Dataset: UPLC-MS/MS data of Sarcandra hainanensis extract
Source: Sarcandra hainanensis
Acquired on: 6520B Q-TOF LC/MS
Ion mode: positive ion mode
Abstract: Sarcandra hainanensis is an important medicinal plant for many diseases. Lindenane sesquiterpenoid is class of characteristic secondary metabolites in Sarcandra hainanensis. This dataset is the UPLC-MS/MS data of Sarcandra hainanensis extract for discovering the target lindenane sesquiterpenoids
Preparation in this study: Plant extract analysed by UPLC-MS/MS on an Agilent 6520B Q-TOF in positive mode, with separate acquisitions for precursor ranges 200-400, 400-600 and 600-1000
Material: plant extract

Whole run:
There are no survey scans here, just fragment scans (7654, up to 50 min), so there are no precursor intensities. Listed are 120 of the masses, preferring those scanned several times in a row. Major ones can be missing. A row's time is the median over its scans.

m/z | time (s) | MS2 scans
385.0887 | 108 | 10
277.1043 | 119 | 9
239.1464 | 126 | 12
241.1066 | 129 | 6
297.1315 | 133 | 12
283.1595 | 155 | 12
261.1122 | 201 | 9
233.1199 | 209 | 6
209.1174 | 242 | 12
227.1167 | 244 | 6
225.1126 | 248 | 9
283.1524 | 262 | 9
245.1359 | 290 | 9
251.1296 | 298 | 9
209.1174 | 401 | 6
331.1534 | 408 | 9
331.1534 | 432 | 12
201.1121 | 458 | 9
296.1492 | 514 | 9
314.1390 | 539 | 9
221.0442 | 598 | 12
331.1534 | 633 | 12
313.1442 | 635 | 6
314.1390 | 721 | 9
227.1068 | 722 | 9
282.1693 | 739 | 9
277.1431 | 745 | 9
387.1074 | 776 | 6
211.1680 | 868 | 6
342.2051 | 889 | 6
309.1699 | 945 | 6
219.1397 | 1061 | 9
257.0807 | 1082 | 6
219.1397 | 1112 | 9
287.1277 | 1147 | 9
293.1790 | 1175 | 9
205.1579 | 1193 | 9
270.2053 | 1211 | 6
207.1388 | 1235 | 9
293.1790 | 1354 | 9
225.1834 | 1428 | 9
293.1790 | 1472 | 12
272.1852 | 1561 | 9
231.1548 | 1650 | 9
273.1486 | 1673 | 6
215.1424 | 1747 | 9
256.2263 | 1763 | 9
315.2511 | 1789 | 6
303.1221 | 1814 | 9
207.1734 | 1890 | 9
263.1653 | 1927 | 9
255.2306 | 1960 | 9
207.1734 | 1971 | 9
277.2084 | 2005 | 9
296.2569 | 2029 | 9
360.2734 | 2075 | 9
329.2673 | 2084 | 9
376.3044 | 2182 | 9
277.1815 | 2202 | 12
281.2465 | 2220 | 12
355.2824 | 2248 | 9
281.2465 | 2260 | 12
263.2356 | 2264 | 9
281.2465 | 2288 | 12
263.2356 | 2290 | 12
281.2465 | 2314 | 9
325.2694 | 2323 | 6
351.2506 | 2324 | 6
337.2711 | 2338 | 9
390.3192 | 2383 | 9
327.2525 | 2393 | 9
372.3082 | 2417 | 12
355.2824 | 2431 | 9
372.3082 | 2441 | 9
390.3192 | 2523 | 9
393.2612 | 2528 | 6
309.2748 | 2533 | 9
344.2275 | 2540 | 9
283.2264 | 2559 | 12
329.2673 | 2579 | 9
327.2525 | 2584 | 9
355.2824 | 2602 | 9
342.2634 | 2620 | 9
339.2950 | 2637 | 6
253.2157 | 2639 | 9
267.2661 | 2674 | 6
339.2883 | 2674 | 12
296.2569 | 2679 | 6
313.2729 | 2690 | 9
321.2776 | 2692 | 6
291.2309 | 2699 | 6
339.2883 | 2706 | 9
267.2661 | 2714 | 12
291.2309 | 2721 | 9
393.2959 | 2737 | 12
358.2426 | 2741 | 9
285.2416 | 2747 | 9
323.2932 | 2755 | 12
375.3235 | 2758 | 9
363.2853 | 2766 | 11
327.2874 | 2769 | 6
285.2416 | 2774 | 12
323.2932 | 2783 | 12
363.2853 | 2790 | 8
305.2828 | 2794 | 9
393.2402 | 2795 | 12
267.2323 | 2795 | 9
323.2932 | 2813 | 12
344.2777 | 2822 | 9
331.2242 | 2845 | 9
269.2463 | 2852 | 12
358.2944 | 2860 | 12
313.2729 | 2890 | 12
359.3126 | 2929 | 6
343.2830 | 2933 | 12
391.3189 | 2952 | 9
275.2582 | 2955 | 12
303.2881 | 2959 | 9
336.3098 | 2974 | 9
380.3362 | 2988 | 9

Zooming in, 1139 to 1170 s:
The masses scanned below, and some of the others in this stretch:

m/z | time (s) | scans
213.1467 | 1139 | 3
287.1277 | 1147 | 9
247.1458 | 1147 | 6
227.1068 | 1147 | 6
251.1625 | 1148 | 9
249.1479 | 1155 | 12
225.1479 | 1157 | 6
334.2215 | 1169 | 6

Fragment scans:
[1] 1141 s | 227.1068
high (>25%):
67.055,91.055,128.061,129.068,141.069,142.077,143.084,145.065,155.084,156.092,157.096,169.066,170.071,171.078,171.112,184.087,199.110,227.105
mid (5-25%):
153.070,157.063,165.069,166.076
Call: Ion formula C15H15O2+; adduct and structure open.
Assigned peaks: 227.105 = precursor; 199.110 = C14H15O+ (CO lost); 171.078 = C12H11O+ (C3H4O lost); 165.069 = C13H9+ (C2H6O2 lost); 157.063 = C11H9O+ (C4H6O lost); 155.084 = C12H11+ (C3H4O2 lost); 153.070 = C12H9+ (C3H6O2 lost); 145.065 = C10H9O+ (C5H6O lost); 143.084 = C11H11+ (C4H4O2 lost); 141.069 = C11H9+ (C4H6O2 lost); 91.055 = C7H7+ (C8H8O2 lost); 67.055 = C5H7+ (C10H8O2 lost)

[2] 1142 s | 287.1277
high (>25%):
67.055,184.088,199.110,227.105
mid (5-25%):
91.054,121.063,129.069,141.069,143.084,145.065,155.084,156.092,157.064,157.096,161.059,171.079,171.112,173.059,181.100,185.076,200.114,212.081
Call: Ion formula C17H19O4+; adduct and structure open.
Ranked candidates for C17H18O4 [M+H]+: Chlojaponilactone B, C=C1C2CC2C2(C)C=C3OC(=O)C(C)=C3C(OC(C)=O)C12: 0.16; C=C1C2CC2C2(C)C=C3OC(=O)C(COC(C)=O)=C3CC12: 0.06; something else: 0.78
Assigned peaks: 227.105 = C15H15O2+ (C2H4O2 lost); 199.110 = C14H15O+ (C3H4O3 lost); 181.100 = C14H13+ (C3H6O4 lost); 173.059 = C11H9O2+ (C6H10O2 lost); 171.079 = C12H11O+ (C5H8O3 lost); 161.059 = C10H9O2+ (C7H10O2 lost); 157.064 = C11H9O+ (C6H10O3 lost); 155.084 = C12H11+ (C5H8O4 lost); 145.065 = C10H9O+ (C7H10O3 lost); 143.084 = C11H11+ (C6H8O4 lost); 141.069 = C11H9+ (C6H10O4 lost); 121.063 = C8H9O+ (C9H10O3 lost); 91.054 = C7H7+ (C10H12O4 lost); 67.055 = C5H7+

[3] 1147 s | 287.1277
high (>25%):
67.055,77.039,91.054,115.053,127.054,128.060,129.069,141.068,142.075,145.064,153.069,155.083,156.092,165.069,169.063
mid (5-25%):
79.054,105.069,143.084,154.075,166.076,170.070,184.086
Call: Best ion formula, uncertain: C17H19O4+.
Ranked candidates for C17H18O4 [M+H]+: Chlojaponilactone B, C=C1C2CC2C2(C)C=C3OC(=O)C(C)=C3C(OC(C)=O)C12: 0.16; C=C1C2CC2C2(C)C=C3OC(=O)C(COC(C)=O)=C3CC12: 0.13; C=CC=CC(OC(C)=O)C(C#CC#CC=CC)OC(C)=O: 0.04; something else: 0.67
Assigned peaks: 169.063 = C12H9O+ (C5H10O3 lost); 165.069 = C13H9+ (C4H10O4 lost); 155.083 = C12H11+ (C5H8O4 lost); 153.069 = C12H9+ (C5H10O4 lost); 145.064 = C10H9O+ (C7H10O3 lost); 143.084 = C11H11+ (C6H8O4 lost); 141.068 = C11H9+ (C6H10O4 lost); 127.054 = C10H7+ (C7H12O4 lost); 115.053 = C9H7+ (C8H12O4 lost); 105.069 = C8H9+ (C9H10O4 lost); 91.054 = C7H7+ (C10H12O4 lost); 79.054 = C6H7+; 77.039 = C6H5+; 67.055 = C5H7+

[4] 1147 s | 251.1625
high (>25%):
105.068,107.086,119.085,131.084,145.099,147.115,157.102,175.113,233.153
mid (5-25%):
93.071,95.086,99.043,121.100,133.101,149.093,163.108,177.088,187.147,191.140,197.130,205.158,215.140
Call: Ion C15H23O3+, likely [M+H]+ of C15H22O3; structure open.
Assigned peaks: 233.153 = C15H21O2+ (H2O lost); 205.158 = C14H21O+ (CH2O2 lost); 197.130 = C15H17+ (3 H2O lost); 187.147 = C14H19+ (CH2O2 + H2O lost); 157.102 = C12H13+; 147.115 = C11H15+ (C4H8O3 lost); 119.085 = C9H11+ (C6H12O3 lost); 107.086 = C8H11+ (C7H12O3 lost); 105.068 = C8H9+ (C7H14O3 lost); 99.043 = C5H7O2+ (C10H16O lost); 95.086 = C7H11+ (C8H12O3 lost); 93.071 = C7H9+ (C8H14O3 lost)

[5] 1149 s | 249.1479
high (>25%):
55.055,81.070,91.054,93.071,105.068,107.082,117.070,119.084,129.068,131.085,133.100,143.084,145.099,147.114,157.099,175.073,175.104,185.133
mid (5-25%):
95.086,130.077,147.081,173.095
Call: Ion C15H21O3+, likely [M+H]+ of C15H20O3; structure open. Likely class: Prenol lipids.
Assigned peaks: 185.133 = C14H17+ (CH2O2 + H2O lost); 175.073 = C11H11O2+ (C4H10O lost); 173.095 = C12H13O+ (C3H8O2 lost); 157.099 = C12H13+ (C3H8O3 lost); 147.081 = C10H11O+ (C5H10O2 lost); 143.084 = C11H11+ (C4H10O3 lost); 119.084 = C9H11+ (C6H10O3 lost); 117.070 = C9H9+ (C6H12O3 lost); 105.068 = C8H9+ (C7H12O3 lost); 95.086 = C7H11+ (C8H10O3 lost); 93.071 = C7H9+ (C8H12O3 lost); 91.054 = C7H7+ (C8H14O3 lost); 81.070 = C6H9+ (C9H12O3 lost); 55.055 = C4H7+ (C11H14O3 lost)

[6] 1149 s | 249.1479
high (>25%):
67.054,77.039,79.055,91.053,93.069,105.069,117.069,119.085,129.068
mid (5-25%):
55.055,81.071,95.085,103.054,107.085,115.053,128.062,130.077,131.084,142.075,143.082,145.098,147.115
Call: Ion C15H21O3+, likely [M+H]+ of C15H20O3; structure open. Likely class: Prenol lipids.
Assigned peaks: 147.115 = C11H15+ (C4H6O3 lost); 119.085 = C9H11+ (C6H10O3 lost); 117.069 = C9H9+ (C6H12O3 lost); 115.053 = C9H7+ (C6H14O3 lost); 107.085 = C8H11+ (C7H10O3 lost); 105.069 = C8H9+ (C7H12O3 lost); 103.054 = C8H7+ (C7H14O3 lost); 95.085 = C7H11+ (C8H10O3 lost); 93.069 = C7H9+ (C8H12O3 lost); 91.053 = C7H7+ (C8H14O3 lost); 81.071 = C6H9+ (C9H12O3 lost); 79.055 = C6H7+ (C9H14O3 lost); 77.039 = C6H5+ (C9H16O3 lost); 67.054 = C5H7+ (C10H14O3 lost); 55.055 = C4H7+ (C11H14O3 lost)

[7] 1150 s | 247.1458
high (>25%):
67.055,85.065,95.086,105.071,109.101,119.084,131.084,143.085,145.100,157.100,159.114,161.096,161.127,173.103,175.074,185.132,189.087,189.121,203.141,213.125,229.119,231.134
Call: Fragments with one fitting formula: 143.085 C11H11+, 109.101 C8H13+, 95.086 C7H11+, 67.055 C5H7+. No confident formula. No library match.

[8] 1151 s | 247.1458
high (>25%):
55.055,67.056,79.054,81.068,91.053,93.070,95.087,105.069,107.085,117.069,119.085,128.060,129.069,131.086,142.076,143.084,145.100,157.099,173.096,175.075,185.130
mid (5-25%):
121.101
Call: Candidate ion formulas, none certain: C19H19+, score 0.56. If C19H19+: fragment formulas: 157.099 C12H13+, 143.084 C11H11+, 119.085 C9H11+, 117.069 C9H9+, 107.085 C8H11+, 105.069 C8H9+, 93.070 C7H9+, 91.053 C7H7+, 79.054 C6H7+, 55.055 C4H7+. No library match.

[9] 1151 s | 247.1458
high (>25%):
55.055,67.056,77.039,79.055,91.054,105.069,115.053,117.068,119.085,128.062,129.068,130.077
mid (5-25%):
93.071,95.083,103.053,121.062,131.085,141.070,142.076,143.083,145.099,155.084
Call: Fragments with one fitting formula: 93.071 C7H9+, 79.055 C6H7+, 77.039 C6H5+, 55.055 C4H7+. No confident formula. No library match.

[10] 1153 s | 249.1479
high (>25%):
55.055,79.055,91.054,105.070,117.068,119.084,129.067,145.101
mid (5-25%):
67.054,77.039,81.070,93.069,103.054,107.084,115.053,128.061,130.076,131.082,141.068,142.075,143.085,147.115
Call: Ion C15H21O3+, likely [M+H]+ of C15H20O3; structure open. Likely class: Prenol lipids.
Assigned peaks: 147.115 = C11H15+ (C4H6O3 lost); 143.085 = C11H11+ (C4H10O3 lost); 119.084 = C9H11+ (C6H10O3 lost); 117.068 = C9H9+ (C6H12O3 lost); 115.053 = C9H7+ (C6H14O3 lost); 107.084 = C8H11+ (C7H10O3 lost); 105.070 = C8H9+ (C7H12O3 lost); 103.054 = C8H7+ (C7H14O3 lost); 93.069 = C7H9+ (C8H12O3 lost); 91.054 = C7H7+ (C8H14O3 lost); 81.070 = C6H9+ (C9H12O3 lost); 79.055 = C6H7+ (C9H14O3 lost); 77.039 = C6H5+ (C9H16O3 lost); 67.054 = C5H7+ (C10H14O3 lost); 55.055 = C4H7+ (C11H14O3 lost)

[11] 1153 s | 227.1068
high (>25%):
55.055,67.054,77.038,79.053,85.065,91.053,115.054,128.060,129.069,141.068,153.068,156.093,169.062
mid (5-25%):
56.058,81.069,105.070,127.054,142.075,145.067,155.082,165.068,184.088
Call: Ion formula C15H15O2+; adduct and structure open. A better scan would help confirm this.
Assigned peaks: 169.062 = C12H9O+ (C3H6O lost); 165.068 = C13H9+ (C2H6O2 lost); 153.068 = C12H9+ (C3H6O2 lost); 141.068 = C11H9+ (C4H6O2 lost); 127.054 = C10H7+ (C5H8O2 lost); 115.054 = C9H7+ (C6H8O2 lost); 105.070 = C8H9+ (C7H6O2 lost); 91.053 = C7H7+ (C8H8O2 lost); 85.065 = C5H9O+ (C10H6O lost); 81.069 = C6H9+ (C9H6O2 lost); 79.053 = C6H7+ (C9H8O2 lost); 77.038 = C6H5+ (C9H10O2 lost); 67.054 = C5H7+ (C10H8O2 lost); 55.055 = C4H7+ (C11H8O2 lost)

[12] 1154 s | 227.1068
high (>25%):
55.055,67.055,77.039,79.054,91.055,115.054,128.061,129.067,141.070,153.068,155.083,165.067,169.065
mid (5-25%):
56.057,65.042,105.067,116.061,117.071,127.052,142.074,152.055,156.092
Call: Ion formula C15H15O2+; adduct and structure open. A better scan would help confirm this.
Assigned peaks: 169.065 = C12H9O+ (C3H6O lost); 153.068 = C12H9+ (C3H6O2 lost); 141.070 = C11H9+ (C4H6O2 lost); 117.071 = C9H9+ (C6H6O2 lost); 115.054 = C9H7+ (C6H8O2 lost); 91.055 = C7H7+ (C8H8O2 lost); 79.054 = C6H7+ (C9H8O2 lost); 77.039 = C6H5+ (C9H10O2 lost); 67.055 = C5H7+ (C10H8O2 lost); 55.055 = C4H7+ (C11H8O2 lost)

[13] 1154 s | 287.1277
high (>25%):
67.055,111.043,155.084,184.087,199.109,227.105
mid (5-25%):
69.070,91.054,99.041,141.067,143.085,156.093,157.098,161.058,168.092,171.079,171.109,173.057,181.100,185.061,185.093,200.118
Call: Ion formula C17H19O4+; adduct and structure open.
Ranked candidates for C17H18O4 [M+H]+: Chlojaponilactone B, C=C1C2CC2C2(C)C=C3OC(=O)C(C)=C3C(OC(C)=O)C12: 0.16; C=C1C2CC2C2(C)C=C3OC(=O)C(COC(C)=O)=C3CC12: 0.06; something else: 0.78
Assigned peaks: 227.105 = C15H15O2+ (C2H4O2 lost); 199.109 = C14H15O+ (C3H4O3 lost); 181.100 = C14H13+ (C3H6O4 lost); 173.057 = C11H9O2+ (C6H10O2 lost); 171.079 = C12H11O+ (C5H8O3 lost); 161.058 = C10H9O2+ (C7H10O2 lost); 155.084 = C12H11+ (C5H8O4 lost); 143.085 = C11H11+ (C6H8O4 lost); 111.043 = C6H7O2+ (C11H12O2 lost); 91.054 = C7H7+ (C10H12O4 lost); 69.070 = C5H9+; 67.055 = C5H7+

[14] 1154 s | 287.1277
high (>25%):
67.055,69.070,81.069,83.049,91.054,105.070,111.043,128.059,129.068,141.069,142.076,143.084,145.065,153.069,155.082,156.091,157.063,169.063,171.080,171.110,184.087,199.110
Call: Ion C17H19O4+, likely [M+H]+ of C17H18O4; structure open.
Ranked candidates for C17H18O4 [M+H]+: Chlojaponilactone B, C=C1C2CC2C2(C)C=C3OC(=O)C(C)=C3C(OC(C)=O)C12: 0.45; C=C1C2CC2C2(C)C=C3OC(=O)C(COC(C)=O)=C3CC12: 0.11; something else: 0.44
Assigned peaks: 199.110 = C14H15O+ (C3H4O3 lost); 171.080 = C12H11O+ (C5H8O3 lost); 169.063 = C12H9O+ (C5H10O3 lost); 157.063 = C11H9O+ (C6H10O3 lost); 153.069 = C12H9+ (C5H10O4 lost); 145.065 = C10H9O+ (C7H10O3 lost); 143.084 = C11H11+ (C6H8O4 lost); 141.069 = C11H9+ (C6H10O4 lost); 111.043 = C6H7O2+ (C11H12O2 lost); 105.070 = C8H9+ (C9H10O4 lost); 91.054 = C7H7+ (C10H12O4 lost); 83.049 = C5H7O+; 81.069 = C6H9+; 69.070 = C5H9+; 67.055 = C5H7+

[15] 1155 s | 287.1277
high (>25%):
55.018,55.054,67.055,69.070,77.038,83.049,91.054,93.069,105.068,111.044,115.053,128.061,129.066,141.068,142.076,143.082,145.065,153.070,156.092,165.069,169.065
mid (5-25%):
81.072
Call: Best ion formula, uncertain: C17H19O4+.
Ranked candidates for C17H18O4 [M+H]+: Chlojaponilactone B, C=C1C2CC2C2(C)C=C3OC(=O)C(C)=C3C(OC(C)=O)C12: 0.16; C=C1C2CC2C2(C)C=C3OC(=O)C(COC(C)=O)=C3CC12: 0.13; C=CC=CC(OC(C)=O)C(C#CC#CC=CC)OC(C)=O: 0.04; something else: 0.67
Assigned peaks: 169.065 = C12H9O+ (C5H10O3 lost); 165.069 = C13H9+ (C4H10O4 lost); 153.070 = C12H9+ (C5H10O4 lost); 145.065 = C10H9O+ (C7H10O3 lost); 115.053 = C9H7+ (C8H12O4 lost); 111.044 = C6H7O2+ (C11H12O2 lost); 105.068 = C8H9+ (C9H10O4 lost); 93.069 = C7H9+ (C10H10O4 lost); 91.054 = C7H7+ (C10H12O4 lost); 83.049 = C5H7O+; 77.038 = C6H5+; 69.070 = C5H9+; 67.055 = C5H7+; 55.054 = C4H7+; 55.018 = C3H3O+

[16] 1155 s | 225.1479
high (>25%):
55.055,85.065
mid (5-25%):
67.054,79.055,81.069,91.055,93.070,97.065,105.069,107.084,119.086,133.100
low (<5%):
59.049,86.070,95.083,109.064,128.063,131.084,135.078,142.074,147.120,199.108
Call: Ion formula C13H21O3+; adduct and structure open.
Ranked candidates for C13H20O3 [M+H]+: Methyl jasmonate, CCC=CCC1C(=O)CCC1CC(=O)OC: 0.07; 5,8-dioxadispiro[5.0.57.36]pentadecan-13-one, O=C1CCC2(CCCCO2)C12CCCCO2: 0.04; cyclobutyl(2,6-dioxaspiro[4.5]decan-9-yl)methanone, O=C(C1CCC1)C1CCOC2(CCOC2)C1: 0.03; something else: 0.86
Assigned peaks: 119.086 = C9H11+ (C4H10O3 lost); 109.064 = C7H9O+ (C6H12O2 lost); 107.084 = C8H11+ (C5H10O3 lost); 105.069 = C8H9+ (C5H12O3 lost); 97.065 = C6H9O+ (C7H12O2 lost); 93.070 = C7H9+ (C6H12O3 lost); 91.055 = C7H7+ (C6H14O3 lost); 85.065 = C5H9O+ (C8H12O2 lost); 81.069 = C6H9+ (C7H12O3 lost); 79.055 = C6H7+ (C7H14O3 lost); 67.054 = C5H7+ (C8H14O3 lost); 59.049 = C3H7O+ (C10H14O2 lost); 55.055 = C4H7+ (C9H14O3 lost)

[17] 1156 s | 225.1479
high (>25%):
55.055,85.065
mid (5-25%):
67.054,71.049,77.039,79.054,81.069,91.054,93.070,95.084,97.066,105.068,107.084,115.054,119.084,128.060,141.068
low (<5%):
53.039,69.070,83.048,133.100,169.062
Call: Ion C13H21O3+, likely [M+H]+ of C13H20O3; structure open.
Ranked candidates for C13H20O3 [M+H]+: Methyl jasmonate, CCC=CCC1C(=O)CCC1CC(=O)OC: 0.08; 5,8-dioxadispiro[5.0.57.36]pentadecan-13-one, O=C1CCC2(CCCCO2)C12CCCCO2: 0.04; cyclobutyl(2,6-dioxaspiro[4.5]decan-9-yl)methanone, O=C(C1CCC1)C1CCOC2(CCOC2)C1: 0.03; something else: 0.85
Assigned peaks: 141.068 = C11H9+; 119.084 = C9H11+ (C4H10O3 lost); 115.054 = C9H7+; 107.084 = C8H11+ (C5H10O3 lost); 105.068 = C8H9+ (C5H12O3 lost); 97.066 = C6H9O+ (C7H12O2 lost); 95.084 = C7H11+ (C6H10O3 lost); 93.070 = C7H9+ (C6H12O3 lost); 91.054 = C7H7+ (C6H14O3 lost); 85.065 = C5H9O+ (C8H12O2 lost); 81.069 = C6H9+ (C7H12O3 lost); 79.054 = C6H7+ (C7H14O3 lost); 77.039 = C6H5+ (C7H16O3 lost); 71.049 = C4H7O+ (C9H14O2 lost); 69.070 = C5H9+ (C8H12O3 lost); 67.054 = C5H7+ (C8H14O3 lost); 55.055 = C4H7+ (C9H14O3 lost); 53.039 = C4H5+ (C9H16O3 lost)

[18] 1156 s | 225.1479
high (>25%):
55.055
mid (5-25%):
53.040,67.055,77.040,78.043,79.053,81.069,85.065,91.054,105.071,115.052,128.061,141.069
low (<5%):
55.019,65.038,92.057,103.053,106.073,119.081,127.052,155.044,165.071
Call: Ion formula C13H21O3+; adduct and structure open.
Ranked candidates for C13H20O3 [M+H]+: Methyl jasmonate, CCC=CCC1C(=O)CCC1CC(=O)OC: 0.08; 5,8-dioxadispiro[5.0.57.36]pentadecan-13-one, O=C1CCC2(CCCCO2)C12CCCCO2: 0.04; cyclobutyl(2,6-dioxaspiro[4.5]decan-9-yl)methanone, O=C(C1CCC1)C1CCOC2(CCOC2)C1: 0.03; something else: 0.85
Assigned peaks: 141.069 = C11H9+; 91.054 = C7H7+ (C6H14O3 lost); 85.065 = C5H9O+ (C8H12O2 lost); 81.069 = C6H9+ (C7H12O3 lost); 79.053 = C6H7+ (C7H14O3 lost); 67.055 = C5H7+ (C8H14O3 lost); 65.038 = C5H5+ (C8H16O3 lost); 55.055 = C4H7+ (C9H14O3 lost)

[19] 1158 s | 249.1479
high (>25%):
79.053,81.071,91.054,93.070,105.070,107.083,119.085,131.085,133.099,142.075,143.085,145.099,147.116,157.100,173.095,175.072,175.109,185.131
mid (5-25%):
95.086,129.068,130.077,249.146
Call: Ion C15H21O3+, likely [M+H]+ of C15H20O3; structure open. Likely class: Prenol lipids.
Assigned peaks: 249.146 = precursor; 185.131 = C14H17+ (CH2O2 + H2O lost); 173.095 = C12H13O+ (C3H8O2 lost); 157.100 = C12H13+ (C3H8O3 lost); 147.116 = C11H15+ (C4H6O3 lost); 143.085 = C11H11+ (C4H10O3 lost); 119.085 = C9H11+ (C6H10O3 lost); 105.070 = C8H9+ (C7H12O3 lost); 95.086 = C7H11+ (C8H10O3 lost); 93.070 = C7H9+ (C8H12O3 lost); 91.054 = C7H7+ (C8H14O3 lost); 79.053 = C6H7+ (C9H14O3 lost)

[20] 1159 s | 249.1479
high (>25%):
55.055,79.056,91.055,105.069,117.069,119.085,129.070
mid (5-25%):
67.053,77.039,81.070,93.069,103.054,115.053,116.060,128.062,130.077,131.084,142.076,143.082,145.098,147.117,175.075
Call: Ion C15H21O3+, likely [M+H]+ of C15H20O3; structure open. Likely class: Prenol lipids.
Assigned peaks: 175.075 = C11H11O2+ (C4H10O lost); 147.117 = C11H15+ (C4H6O3 lost); 119.085 = C9H11+ (C6H10O3 lost); 117.069 = C9H9+ (C6H12O3 lost); 115.053 = C9H7+ (C6H14O3 lost); 105.069 = C8H9+ (C7H12O3 lost); 103.054 = C8H7+ (C7H14O3 lost); 93.069 = C7H9+ (C8H12O3 lost); 91.055 = C7H7+ (C8H14O3 lost); 81.070 = C6H9+ (C9H12O3 lost); 77.039 = C6H5+ (C9H16O3 lost); 67.053 = C5H7+ (C10H14O3 lost); 55.055 = C4H7+ (C11H14O3 lost)

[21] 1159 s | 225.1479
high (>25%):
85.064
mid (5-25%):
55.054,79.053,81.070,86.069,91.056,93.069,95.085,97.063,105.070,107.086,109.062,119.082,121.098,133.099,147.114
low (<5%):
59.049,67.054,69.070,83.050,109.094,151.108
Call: Ion formula C13H21O3+; adduct and structure open.
Ranked candidates for C13H20O3 [M+H]+: Methyl jasmonate, CCC=CCC1C(=O)CCC1CC(=O)OC: 0.28; Cadopherone A, CCC(C)C1=C2C(=O)OC(C)C(C)C2CO1: 0.08; something else: 0.64
Assigned peaks: 107.086 = C8H11+ (C5H10O3 lost); 105.070 = C8H9+ (C5H12O3 lost); 97.063 = C6H9O+ (C7H12O2 lost); 95.085 = C7H11+ (C6H10O3 lost); 93.069 = C7H9+ (C6H12O3 lost); 85.064 = C5H9O+ (C8H12O2 lost); 81.070 = C6H9+ (C7H12O3 lost); 79.053 = C6H7+ (C7H14O3 lost); 69.070 = C5H9+ (C8H12O3 lost); 67.054 = C5H7+ (C8H14O3 lost); 59.049 = C3H7O+ (C10H14O2 lost); 55.054 = C4H7+ (C9H14O3 lost)

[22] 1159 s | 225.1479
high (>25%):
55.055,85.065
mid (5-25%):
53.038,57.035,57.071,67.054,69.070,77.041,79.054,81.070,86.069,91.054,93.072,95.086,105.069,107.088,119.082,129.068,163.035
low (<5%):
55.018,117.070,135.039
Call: Ion formula C13H21O3+; adduct and structure open.
Ranked candidates for C13H20O3 [M+H]+: Methyl jasmonate, CCC=CCC1C(=O)CCC1CC(=O)OC: 0.08; 5,8-dioxadispiro[5.0.57.36]pentadecan-13-one, O=C1CCC2(CCCCO2)C12CCCCO2: 0.04; cyclobutyl(2,6-dioxaspiro[4.5]decan-9-yl)methanone, O=C(C1CCC1)C1CCOC2(CCOC2)C1: 0.03; something else: 0.85
Assigned peaks: 117.070 = C9H9+; 105.069 = C8H9+ (C5H12O3 lost); 95.086 = C7H11+ (C6H10O3 lost); 91.054 = C7H7+ (C6H14O3 lost); 85.065 = C5H9O+ (C8H12O2 lost); 81.070 = C6H9+ (C7H12O3 lost); 79.054 = C6H7+ (C7H14O3 lost); 69.070 = C5H9+ (C8H12O3 lost); 67.054 = C5H7+ (C8H14O3 lost); 55.055 = C4H7+ (C9H14O3 lost); 55.018 = C3H3O+ (C10H18O2 lost); 53.038 = C4H5+ (C9H16O3 lost)

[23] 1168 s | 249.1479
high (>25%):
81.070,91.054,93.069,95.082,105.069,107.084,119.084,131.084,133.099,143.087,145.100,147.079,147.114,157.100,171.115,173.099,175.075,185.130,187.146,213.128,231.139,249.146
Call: Ion C15H21O3+, likely [M+H]+ of C15H20O3; structure open.
Assigned peaks: 249.146 = precursor; 231.139 = C15H19O2+ (H2O lost); 213.128 = C15H17O+ (2 H2O lost); 187.146 = C14H19+ (CH2O3 lost); 185.130 = C14H17+ (CH2O2 + H2O lost); 175.075 = C11H11O2+ (C4H10O lost); 171.115 = C13H15+ (C2H6O3 lost); 157.100 = C12H13+ (C3H8O3 lost); 147.079 = C10H11O+ (C5H10O2 lost); 119.084 = C9H11+ (C6H10O3 lost); 107.084 = C8H11+ (C7H10O3 lost); 105.069 = C8H9+ (C7H12O3 lost); 93.069 = C7H9+ (C8H12O3 lost); 91.054 = C7H7+ (C8H14O3 lost); 81.070 = C6H9+ (C9H12O3 lost)

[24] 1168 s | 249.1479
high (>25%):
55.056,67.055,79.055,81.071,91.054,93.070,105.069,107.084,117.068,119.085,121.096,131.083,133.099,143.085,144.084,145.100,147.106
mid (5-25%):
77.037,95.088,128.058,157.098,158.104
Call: Ion C15H21O3+, likely [M+H]+ of C15H20O3; structure open. Likely class: Prenol lipids.
Assigned peaks: 143.085 = C11H11+ (C4H10O3 lost); 119.085 = C9H11+ (C6H10O3 lost); 117.068 = C9H9+ (C6H12O3 lost); 107.084 = C8H11+ (C7H10O3 lost); 105.069 = C8H9+ (C7H12O3 lost); 93.070 = C7H9+ (C8H12O3 lost); 91.054 = C7H7+ (C8H14O3 lost); 81.071 = C6H9+ (C9H12O3 lost); 79.055 = C6H7+ (C9H14O3 lost); 77.037 = C6H5+ (C9H16O3 lost); 67.055 = C5H7+ (C10H14O3 lost)

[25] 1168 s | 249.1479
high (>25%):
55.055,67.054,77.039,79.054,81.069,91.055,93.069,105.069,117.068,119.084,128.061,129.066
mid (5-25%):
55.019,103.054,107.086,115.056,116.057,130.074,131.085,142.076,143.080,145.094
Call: Ion C15H21O3+, likely [M+H]+ of C15H20O3; structure open. Likely class: Prenol lipids.
Assigned peaks: 119.084 = C9H11+ (C6H10O3 lost); 117.068 = C9H9+ (C6H12O3 lost); 107.086 = C8H11+ (C7H10O3 lost); 105.069 = C8H9+ (C7H12O3 lost); 103.054 = C8H7+ (C7H14O3 lost); 93.069 = C7H9+ (C8H12O3 lost); 91.055 = C7H7+ (C8H14O3 lost); 81.069 = C6H9+ (C9H12O3 lost); 79.054 = C6H7+ (C9H14O3 lost); 77.039 = C6H5+ (C9H16O3 lost); 67.054 = C5H7+ (C10H14O3 lost); 55.055 = C4H7+ (C11H14O3 lost); 55.019 = C3H3O+ (C12H18O2 lost)

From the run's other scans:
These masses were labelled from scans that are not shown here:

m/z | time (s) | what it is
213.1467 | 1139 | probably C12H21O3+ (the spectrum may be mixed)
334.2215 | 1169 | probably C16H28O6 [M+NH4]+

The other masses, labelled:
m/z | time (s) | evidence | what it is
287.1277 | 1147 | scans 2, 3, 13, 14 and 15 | probably C17H18O4 [M+H]+
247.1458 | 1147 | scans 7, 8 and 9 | no label
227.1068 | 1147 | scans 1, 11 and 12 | C15H15O2+
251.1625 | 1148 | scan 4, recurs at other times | probably C15H22O3 [M+H]+ (perhaps background, or a peak's tail)
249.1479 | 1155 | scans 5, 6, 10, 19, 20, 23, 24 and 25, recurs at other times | probably C15H20O3 [M+H]+ (perhaps background, or a peak's tail)
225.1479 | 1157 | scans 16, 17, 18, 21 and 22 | probably C13H20O3 [M+H]+